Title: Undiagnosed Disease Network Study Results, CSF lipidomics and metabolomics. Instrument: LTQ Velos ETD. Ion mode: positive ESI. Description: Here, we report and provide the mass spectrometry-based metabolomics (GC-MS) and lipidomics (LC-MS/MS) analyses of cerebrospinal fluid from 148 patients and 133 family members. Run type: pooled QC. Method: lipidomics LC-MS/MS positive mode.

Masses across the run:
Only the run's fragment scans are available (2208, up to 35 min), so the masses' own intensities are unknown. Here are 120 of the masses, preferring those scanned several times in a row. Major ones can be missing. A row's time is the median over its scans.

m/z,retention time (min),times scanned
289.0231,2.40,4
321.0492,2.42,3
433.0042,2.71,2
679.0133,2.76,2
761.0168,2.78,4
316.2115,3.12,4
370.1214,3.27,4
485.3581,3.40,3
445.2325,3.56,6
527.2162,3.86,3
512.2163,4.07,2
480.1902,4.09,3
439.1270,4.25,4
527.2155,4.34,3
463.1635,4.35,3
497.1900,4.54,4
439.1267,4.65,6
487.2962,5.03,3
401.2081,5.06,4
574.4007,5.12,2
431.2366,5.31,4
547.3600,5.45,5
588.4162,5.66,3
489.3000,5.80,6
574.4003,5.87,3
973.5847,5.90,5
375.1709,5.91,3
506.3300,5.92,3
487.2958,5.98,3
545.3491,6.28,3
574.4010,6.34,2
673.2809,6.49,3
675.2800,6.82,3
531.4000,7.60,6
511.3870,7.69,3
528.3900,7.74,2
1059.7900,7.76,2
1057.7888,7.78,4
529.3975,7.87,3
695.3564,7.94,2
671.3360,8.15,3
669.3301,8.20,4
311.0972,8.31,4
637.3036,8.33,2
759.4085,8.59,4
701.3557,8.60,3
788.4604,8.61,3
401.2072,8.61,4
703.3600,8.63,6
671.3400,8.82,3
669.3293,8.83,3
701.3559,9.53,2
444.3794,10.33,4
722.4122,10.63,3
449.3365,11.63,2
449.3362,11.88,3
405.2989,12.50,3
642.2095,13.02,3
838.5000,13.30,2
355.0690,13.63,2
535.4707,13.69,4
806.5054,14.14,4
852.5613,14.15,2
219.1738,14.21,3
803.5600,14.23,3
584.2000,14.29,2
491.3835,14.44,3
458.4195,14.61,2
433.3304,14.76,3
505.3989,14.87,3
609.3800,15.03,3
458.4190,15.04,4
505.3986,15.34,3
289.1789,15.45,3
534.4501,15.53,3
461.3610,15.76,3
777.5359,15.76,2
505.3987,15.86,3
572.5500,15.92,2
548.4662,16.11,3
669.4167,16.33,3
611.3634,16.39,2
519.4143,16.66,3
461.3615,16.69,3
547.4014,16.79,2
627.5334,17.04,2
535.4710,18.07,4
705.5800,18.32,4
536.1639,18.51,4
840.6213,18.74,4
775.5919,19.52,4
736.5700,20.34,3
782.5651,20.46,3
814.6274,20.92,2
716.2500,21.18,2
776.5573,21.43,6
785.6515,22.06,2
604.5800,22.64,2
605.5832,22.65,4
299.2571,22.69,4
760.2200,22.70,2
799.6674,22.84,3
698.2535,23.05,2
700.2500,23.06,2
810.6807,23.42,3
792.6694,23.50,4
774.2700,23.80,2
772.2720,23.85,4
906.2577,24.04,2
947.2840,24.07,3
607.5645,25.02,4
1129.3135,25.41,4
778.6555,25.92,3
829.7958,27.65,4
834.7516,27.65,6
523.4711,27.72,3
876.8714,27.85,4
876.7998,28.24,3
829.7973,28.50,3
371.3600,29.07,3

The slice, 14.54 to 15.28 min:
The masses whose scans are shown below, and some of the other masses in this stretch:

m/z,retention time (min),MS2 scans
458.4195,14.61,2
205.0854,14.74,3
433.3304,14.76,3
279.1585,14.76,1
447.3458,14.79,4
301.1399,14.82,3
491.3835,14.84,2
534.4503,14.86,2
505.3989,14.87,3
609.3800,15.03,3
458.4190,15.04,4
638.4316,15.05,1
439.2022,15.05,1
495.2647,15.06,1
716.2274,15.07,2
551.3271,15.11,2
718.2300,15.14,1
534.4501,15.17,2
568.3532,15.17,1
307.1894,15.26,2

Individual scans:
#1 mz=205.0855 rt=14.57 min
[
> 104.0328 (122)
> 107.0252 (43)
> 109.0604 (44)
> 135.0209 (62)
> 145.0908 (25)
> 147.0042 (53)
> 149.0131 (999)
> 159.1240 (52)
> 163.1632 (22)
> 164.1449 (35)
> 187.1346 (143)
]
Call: Best ion formula, uncertain: C12H13O3+. A better scan would help confirm this. Much of the strong signal is not assigned to this ion.

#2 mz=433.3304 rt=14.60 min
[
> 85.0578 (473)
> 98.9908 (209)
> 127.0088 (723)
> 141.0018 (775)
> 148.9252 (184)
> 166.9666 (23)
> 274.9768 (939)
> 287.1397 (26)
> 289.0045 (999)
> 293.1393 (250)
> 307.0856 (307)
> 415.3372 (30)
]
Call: Best ion formula, uncertain: C27H45O4+. A better scan would help confirm this. Much of the strong signal is not assigned to this ion.

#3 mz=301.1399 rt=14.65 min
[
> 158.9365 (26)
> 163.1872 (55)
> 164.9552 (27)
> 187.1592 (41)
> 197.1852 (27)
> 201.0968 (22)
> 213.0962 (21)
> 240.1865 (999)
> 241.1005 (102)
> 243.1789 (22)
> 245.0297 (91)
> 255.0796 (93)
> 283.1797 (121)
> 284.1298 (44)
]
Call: Best ion formula, uncertain: C16H22NaO4+. A better scan would help confirm this.

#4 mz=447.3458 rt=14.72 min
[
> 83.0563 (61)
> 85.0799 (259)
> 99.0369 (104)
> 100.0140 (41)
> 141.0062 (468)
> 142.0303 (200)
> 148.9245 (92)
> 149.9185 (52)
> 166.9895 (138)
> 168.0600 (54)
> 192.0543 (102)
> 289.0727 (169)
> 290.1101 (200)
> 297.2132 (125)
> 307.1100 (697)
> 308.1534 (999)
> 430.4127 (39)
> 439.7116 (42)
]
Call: Best ion formula, uncertain: C28H47O4+. A better scan would help confirm this. Much of the strong signal is not assigned to this ion.

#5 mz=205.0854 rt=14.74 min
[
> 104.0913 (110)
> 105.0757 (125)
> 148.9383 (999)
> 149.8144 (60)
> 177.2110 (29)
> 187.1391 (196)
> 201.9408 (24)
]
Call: Best ion formula, uncertain: C12H13O3+. A better scan would help confirm this. Much of the strong signal is not assigned to this ion.

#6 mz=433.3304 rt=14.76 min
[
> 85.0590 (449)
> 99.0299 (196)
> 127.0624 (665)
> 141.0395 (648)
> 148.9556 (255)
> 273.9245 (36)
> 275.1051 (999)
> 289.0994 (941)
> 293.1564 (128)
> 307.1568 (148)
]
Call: Best ion formula, uncertain: C27H45O4+. A better scan would help confirm this. Much of the strong signal is not assigned to this ion.

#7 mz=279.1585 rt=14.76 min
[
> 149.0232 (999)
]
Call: Likely formula C16H22O4 ([M+H]+, ion C16H23O4+). Confidence 0.77. Class: Benzene and substituted derivatives.
Ranked candidates for C16H22O4 [M+H]+: 0.27 Dibutyl phthalate, CCCCOC(=O)c1ccccc1C(=O)OCCCC; 0.08 Diisobutyl phthalate, CC(C)COC(=O)c1ccccc1C(=O)OCC(C)C; 0.07 Octyl hydrogen phthalate, CCCCCCCCOC(=O)c1ccccc1C(=O)O; 0.58 other
Peaks: 149.0232 C8H5O3+

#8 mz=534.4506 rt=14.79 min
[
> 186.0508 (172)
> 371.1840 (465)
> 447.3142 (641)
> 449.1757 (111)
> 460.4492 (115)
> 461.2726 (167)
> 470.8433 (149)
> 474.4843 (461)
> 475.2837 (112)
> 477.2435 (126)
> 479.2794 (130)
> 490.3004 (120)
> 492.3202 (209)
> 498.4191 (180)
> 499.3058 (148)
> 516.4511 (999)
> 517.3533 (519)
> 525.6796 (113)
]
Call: Best ion formula, uncertain: C33H60NO4+. A better scan would help confirm this. Much of the strong signal is not assigned to this ion.

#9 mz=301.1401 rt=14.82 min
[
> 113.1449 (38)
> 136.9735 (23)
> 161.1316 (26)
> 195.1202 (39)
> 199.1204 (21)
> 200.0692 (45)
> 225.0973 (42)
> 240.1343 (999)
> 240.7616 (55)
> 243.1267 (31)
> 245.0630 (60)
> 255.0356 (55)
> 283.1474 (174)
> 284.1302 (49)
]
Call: Best ion formula, uncertain: C16H22NaO4+.

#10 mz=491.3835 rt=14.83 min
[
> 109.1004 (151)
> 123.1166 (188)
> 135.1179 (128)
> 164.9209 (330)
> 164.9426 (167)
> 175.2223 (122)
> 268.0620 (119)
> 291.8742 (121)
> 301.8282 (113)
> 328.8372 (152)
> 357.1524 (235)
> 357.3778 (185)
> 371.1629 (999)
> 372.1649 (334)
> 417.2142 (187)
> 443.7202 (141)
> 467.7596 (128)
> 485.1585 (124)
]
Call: Fragments with one fitting formula: 123.1166 C9H15+, 109.1004 C8H13+.

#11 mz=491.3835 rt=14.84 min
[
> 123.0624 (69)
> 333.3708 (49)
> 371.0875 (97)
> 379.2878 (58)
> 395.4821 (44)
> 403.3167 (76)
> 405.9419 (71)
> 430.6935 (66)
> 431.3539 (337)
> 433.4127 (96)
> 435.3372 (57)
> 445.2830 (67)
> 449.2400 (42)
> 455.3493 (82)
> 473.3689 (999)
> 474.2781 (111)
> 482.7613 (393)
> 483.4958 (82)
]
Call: Best ion formula, uncertain: C29H51N2O4+.

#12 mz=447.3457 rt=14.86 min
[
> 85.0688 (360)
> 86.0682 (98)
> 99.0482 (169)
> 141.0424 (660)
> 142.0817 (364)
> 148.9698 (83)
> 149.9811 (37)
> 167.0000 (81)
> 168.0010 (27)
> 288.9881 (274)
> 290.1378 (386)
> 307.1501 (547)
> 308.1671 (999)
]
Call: Best ion formula, uncertain: C28H47O4+. A better scan would help confirm this. Much of the strong signal is not assigned to this ion.

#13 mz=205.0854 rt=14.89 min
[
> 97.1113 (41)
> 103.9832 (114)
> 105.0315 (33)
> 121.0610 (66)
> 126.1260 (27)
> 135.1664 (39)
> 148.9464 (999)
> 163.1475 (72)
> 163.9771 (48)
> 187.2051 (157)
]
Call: Best ion formula, uncertain: C12H13O3+. A better scan would help confirm this. Much of the strong signal is not assigned to this ion.

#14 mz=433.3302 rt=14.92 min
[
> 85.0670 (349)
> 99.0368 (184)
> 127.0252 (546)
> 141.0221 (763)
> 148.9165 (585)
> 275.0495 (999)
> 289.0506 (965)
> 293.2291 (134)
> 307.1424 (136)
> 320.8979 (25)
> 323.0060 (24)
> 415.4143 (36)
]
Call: Best ion formula, uncertain: C27H45O4+. A better scan would help confirm this. Much of the strong signal is not assigned to this ion.

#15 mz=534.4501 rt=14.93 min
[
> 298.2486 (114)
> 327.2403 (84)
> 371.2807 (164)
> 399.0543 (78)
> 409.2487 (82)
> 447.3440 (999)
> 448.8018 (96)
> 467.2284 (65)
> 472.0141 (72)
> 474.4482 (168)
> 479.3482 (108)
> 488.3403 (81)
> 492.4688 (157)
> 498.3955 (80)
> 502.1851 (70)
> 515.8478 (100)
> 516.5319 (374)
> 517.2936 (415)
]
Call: Best ion formula, uncertain: C33H60NO4+. A better scan would help confirm this.

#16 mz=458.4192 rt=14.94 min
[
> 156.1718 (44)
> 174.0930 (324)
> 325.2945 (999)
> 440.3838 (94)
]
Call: Best ion formula, uncertain: C27H56NO4+. A better scan would help confirm this.

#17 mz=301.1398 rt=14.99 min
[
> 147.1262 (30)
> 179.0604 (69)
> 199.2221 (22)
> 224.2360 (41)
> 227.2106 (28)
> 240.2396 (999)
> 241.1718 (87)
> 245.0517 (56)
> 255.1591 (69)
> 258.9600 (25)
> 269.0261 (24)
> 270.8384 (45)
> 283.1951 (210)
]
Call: Best ion formula, uncertain: C16H22NaO4+. A better scan would help confirm this.

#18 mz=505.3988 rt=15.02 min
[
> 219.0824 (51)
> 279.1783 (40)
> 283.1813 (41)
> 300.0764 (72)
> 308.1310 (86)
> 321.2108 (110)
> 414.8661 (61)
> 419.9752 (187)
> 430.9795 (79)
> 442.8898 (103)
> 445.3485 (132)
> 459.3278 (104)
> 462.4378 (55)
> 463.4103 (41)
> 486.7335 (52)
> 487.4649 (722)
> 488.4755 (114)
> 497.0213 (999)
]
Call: Best ion formula, uncertain: C30H53N2O4+. A better scan would help confirm this. Much of the strong signal is not assigned to this ion.

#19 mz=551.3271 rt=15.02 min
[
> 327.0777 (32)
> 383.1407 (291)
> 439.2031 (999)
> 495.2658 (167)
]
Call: [M+H]+ of C34H47O4P; best candidate, uncertain: bis(2,4-ditert-butylphenyl) phenyl phosphate, CC(C)(C)c1ccc(OP(=O)(Oc2ccccc2)Oc2ccc(C(C)(C)C)cc2C(C)(C)C)c(C(C)(C)C)c1. Confidence 0.55. Class: Organic phosphoric acids and derivatives.
Ranked candidates for C34H47O4P [M+H]+: 0.55 bis(2,4-ditert-butylphenyl) phenyl phosphate, CC(C)(C)c1ccc(OP(=O)(Oc2ccccc2)Oc2ccc(C(C)(C)C)cc2C(C)(C)C)c(C(C)(C)C)c1; 0.45 other
Peaks: 495.2658 C30H40O4P+ loss of C4H8; 439.2031 C26H32O4P+; 383.1407 C22H24O4P+

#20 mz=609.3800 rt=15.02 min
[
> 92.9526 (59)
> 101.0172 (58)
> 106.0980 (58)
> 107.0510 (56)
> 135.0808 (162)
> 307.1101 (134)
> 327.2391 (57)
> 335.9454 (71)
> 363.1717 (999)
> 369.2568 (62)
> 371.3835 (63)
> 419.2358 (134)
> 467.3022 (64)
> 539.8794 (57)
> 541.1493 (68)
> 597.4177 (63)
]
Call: Fragments with one fitting formula: 135.0808 C9H11O+, 106.0980 C3H12N3O+.

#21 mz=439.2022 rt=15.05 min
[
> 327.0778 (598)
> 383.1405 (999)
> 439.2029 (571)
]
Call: Likely formula C26H31O4P ([M+H]+, ion C26H32O4P+). Confidence 0.78.
Peaks: 439.2029 C26H32O4P+ precursor; 383.1405 C22H24O4P+ loss of C4H8; 327.0778 C18H16O4P+

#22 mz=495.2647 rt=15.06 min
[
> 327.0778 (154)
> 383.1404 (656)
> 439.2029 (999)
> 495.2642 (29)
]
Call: [M+H]+ of C30H39O4P; best candidate, uncertain: tris(4-tert-butylphenyl) phosphate, CC(C)(C)c1ccc(OP(=O)(Oc2ccc(C(C)(C)C)cc2)Oc2ccc(C(C)(C)C)cc2)cc1. Confidence 0.53. Class: Organic phosphoric acids and derivatives.
Ranked candidates for C30H39O4P [M+H]+: 0.53 tris(4-tert-butylphenyl) phosphate, CC(C)(C)c1ccc(OP(=O)(Oc2ccc(C(C)(C)C)cc2)Oc2ccc(C(C)(C)C)cc2)cc1; 0.09 Tris(tert-butylphenyl) phosphate, CC(C)(C)c1ccccc1OP(=O)(Oc1ccccc1C(C)(C)C)Oc1ccccc1C(C)(C)C; 0.06 tris[4-(2-methylpropyl)phenyl] phosphate, CC(C)Cc1ccc(OP(=O)(Oc2ccc(CC(C)C)cc2)Oc2ccc(CC(C)C)cc2)cc1; 0.32 other
Peaks: 495.2642 C30H40O4P+ precursor; 439.2029 C26H32O4P+ loss of C4H8; 383.1404 C22H24O4P+; 327.0778 C18H16O4P+

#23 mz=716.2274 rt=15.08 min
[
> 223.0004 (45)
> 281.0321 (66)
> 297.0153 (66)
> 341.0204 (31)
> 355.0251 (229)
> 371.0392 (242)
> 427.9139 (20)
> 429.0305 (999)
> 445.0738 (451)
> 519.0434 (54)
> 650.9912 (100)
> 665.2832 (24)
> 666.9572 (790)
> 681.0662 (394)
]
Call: Likely siloxane background ion. A better scan would help confirm this. Confidence 0.93.

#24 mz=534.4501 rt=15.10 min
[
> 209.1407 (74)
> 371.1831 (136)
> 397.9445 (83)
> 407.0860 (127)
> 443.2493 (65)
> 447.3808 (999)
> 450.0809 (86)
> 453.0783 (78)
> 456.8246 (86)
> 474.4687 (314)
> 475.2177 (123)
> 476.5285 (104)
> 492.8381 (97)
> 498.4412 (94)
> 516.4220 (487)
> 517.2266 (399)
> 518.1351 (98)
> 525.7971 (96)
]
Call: Best ion formula, uncertain: C33H60NO4+.

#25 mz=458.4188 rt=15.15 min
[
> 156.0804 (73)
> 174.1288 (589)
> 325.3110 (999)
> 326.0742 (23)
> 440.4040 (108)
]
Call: Best ion formula, uncertain: C27H56NO4+. Confidence 0.68.
Peaks: 325.3110 C21H41O2+

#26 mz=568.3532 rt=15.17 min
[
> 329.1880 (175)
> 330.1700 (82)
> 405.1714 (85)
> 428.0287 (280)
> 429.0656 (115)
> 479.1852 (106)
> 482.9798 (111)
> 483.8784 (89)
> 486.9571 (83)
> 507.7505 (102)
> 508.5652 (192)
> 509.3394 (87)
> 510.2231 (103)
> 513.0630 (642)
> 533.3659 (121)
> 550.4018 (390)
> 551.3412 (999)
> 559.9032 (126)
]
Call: Best ion formula, uncertain: C34H51NO4P+. This ion alone may not settle the call. Much of the strong signal is not assigned to this ion.

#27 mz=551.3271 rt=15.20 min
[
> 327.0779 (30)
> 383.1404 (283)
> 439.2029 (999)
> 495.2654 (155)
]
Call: [M+H]+ of C34H47O4P; best candidate, uncertain: bis(2,4-ditert-butylphenyl) phenyl phosphate, CC(C)(C)c1ccc(OP(=O)(Oc2ccccc2)Oc2ccc(C(C)(C)C)cc2C(C)(C)C)c(C(C)(C)C)c1. Confidence 0.55. Class: Organic phosphoric acids and derivatives.
Ranked candidates for C34H47O4P [M+H]+: 0.55 bis(2,4-ditert-butylphenyl) phenyl phosphate, CC(C)(C)c1ccc(OP(=O)(Oc2ccccc2)Oc2ccc(C(C)(C)C)cc2C(C)(C)C)c(C(C)(C)C)c1; 0.45 other
Peaks: 495.2654 C30H40O4P+ loss of C4H8; 439.2029 C26H32O4P+; 383.1404 C22H24O4P+

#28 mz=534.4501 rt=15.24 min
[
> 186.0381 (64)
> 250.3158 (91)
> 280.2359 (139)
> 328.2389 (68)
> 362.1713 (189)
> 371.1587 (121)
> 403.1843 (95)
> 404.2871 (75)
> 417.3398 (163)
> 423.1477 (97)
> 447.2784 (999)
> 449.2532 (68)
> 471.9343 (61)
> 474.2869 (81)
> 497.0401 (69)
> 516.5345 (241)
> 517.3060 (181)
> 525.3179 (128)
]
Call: Best ion formula, uncertain: C33H60NO4+. A better scan would help confirm this. Much of the strong signal is not assigned to this ion.

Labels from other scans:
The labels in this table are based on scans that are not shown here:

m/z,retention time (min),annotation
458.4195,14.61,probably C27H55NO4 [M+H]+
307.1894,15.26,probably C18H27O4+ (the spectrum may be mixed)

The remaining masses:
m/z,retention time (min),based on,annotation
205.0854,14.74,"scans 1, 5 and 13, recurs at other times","tentatively C12H13O3+ (the spectrum may be mixed) (perhaps background, or a peak's tail)"
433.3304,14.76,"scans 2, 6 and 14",tentatively C27H45O4+ (the spectrum may be mixed)
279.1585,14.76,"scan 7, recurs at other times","probably C16H22O4 [M+H]+ (perhaps background, or a peak's tail)"
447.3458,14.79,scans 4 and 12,tentatively C28H47O4+ (the spectrum may be mixed)
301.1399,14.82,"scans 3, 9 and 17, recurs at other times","tentatively C16H22NaO4+ (perhaps background, or a peak's tail)"
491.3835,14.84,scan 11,tentatively C29H51N2O4+
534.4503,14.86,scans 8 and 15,tentatively C33H60NO4+ (the spectrum may be mixed)
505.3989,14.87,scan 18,tentatively C30H53N2O4+ (the spectrum may be mixed)
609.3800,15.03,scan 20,no label
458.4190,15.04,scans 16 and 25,tentatively C27H56NO4+
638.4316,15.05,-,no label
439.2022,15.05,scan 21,probably C26H31O4P [M+H]+
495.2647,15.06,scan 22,"tentatively tris(4-tert-butylphenyl) phosphate, C30H39O4P [M+H]+, usually a lab contaminant"
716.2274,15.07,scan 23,probably a siloxane background ion
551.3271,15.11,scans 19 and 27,"tentatively bis(2,4-ditert-butylphenyl) phenyl phosphate, C34H47O4P [M+H]+, usually a lab contaminant"
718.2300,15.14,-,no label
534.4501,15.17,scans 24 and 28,tentatively C33H60NO4+
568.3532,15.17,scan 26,tentatively C34H51NO4P+ (the spectrum may be mixed)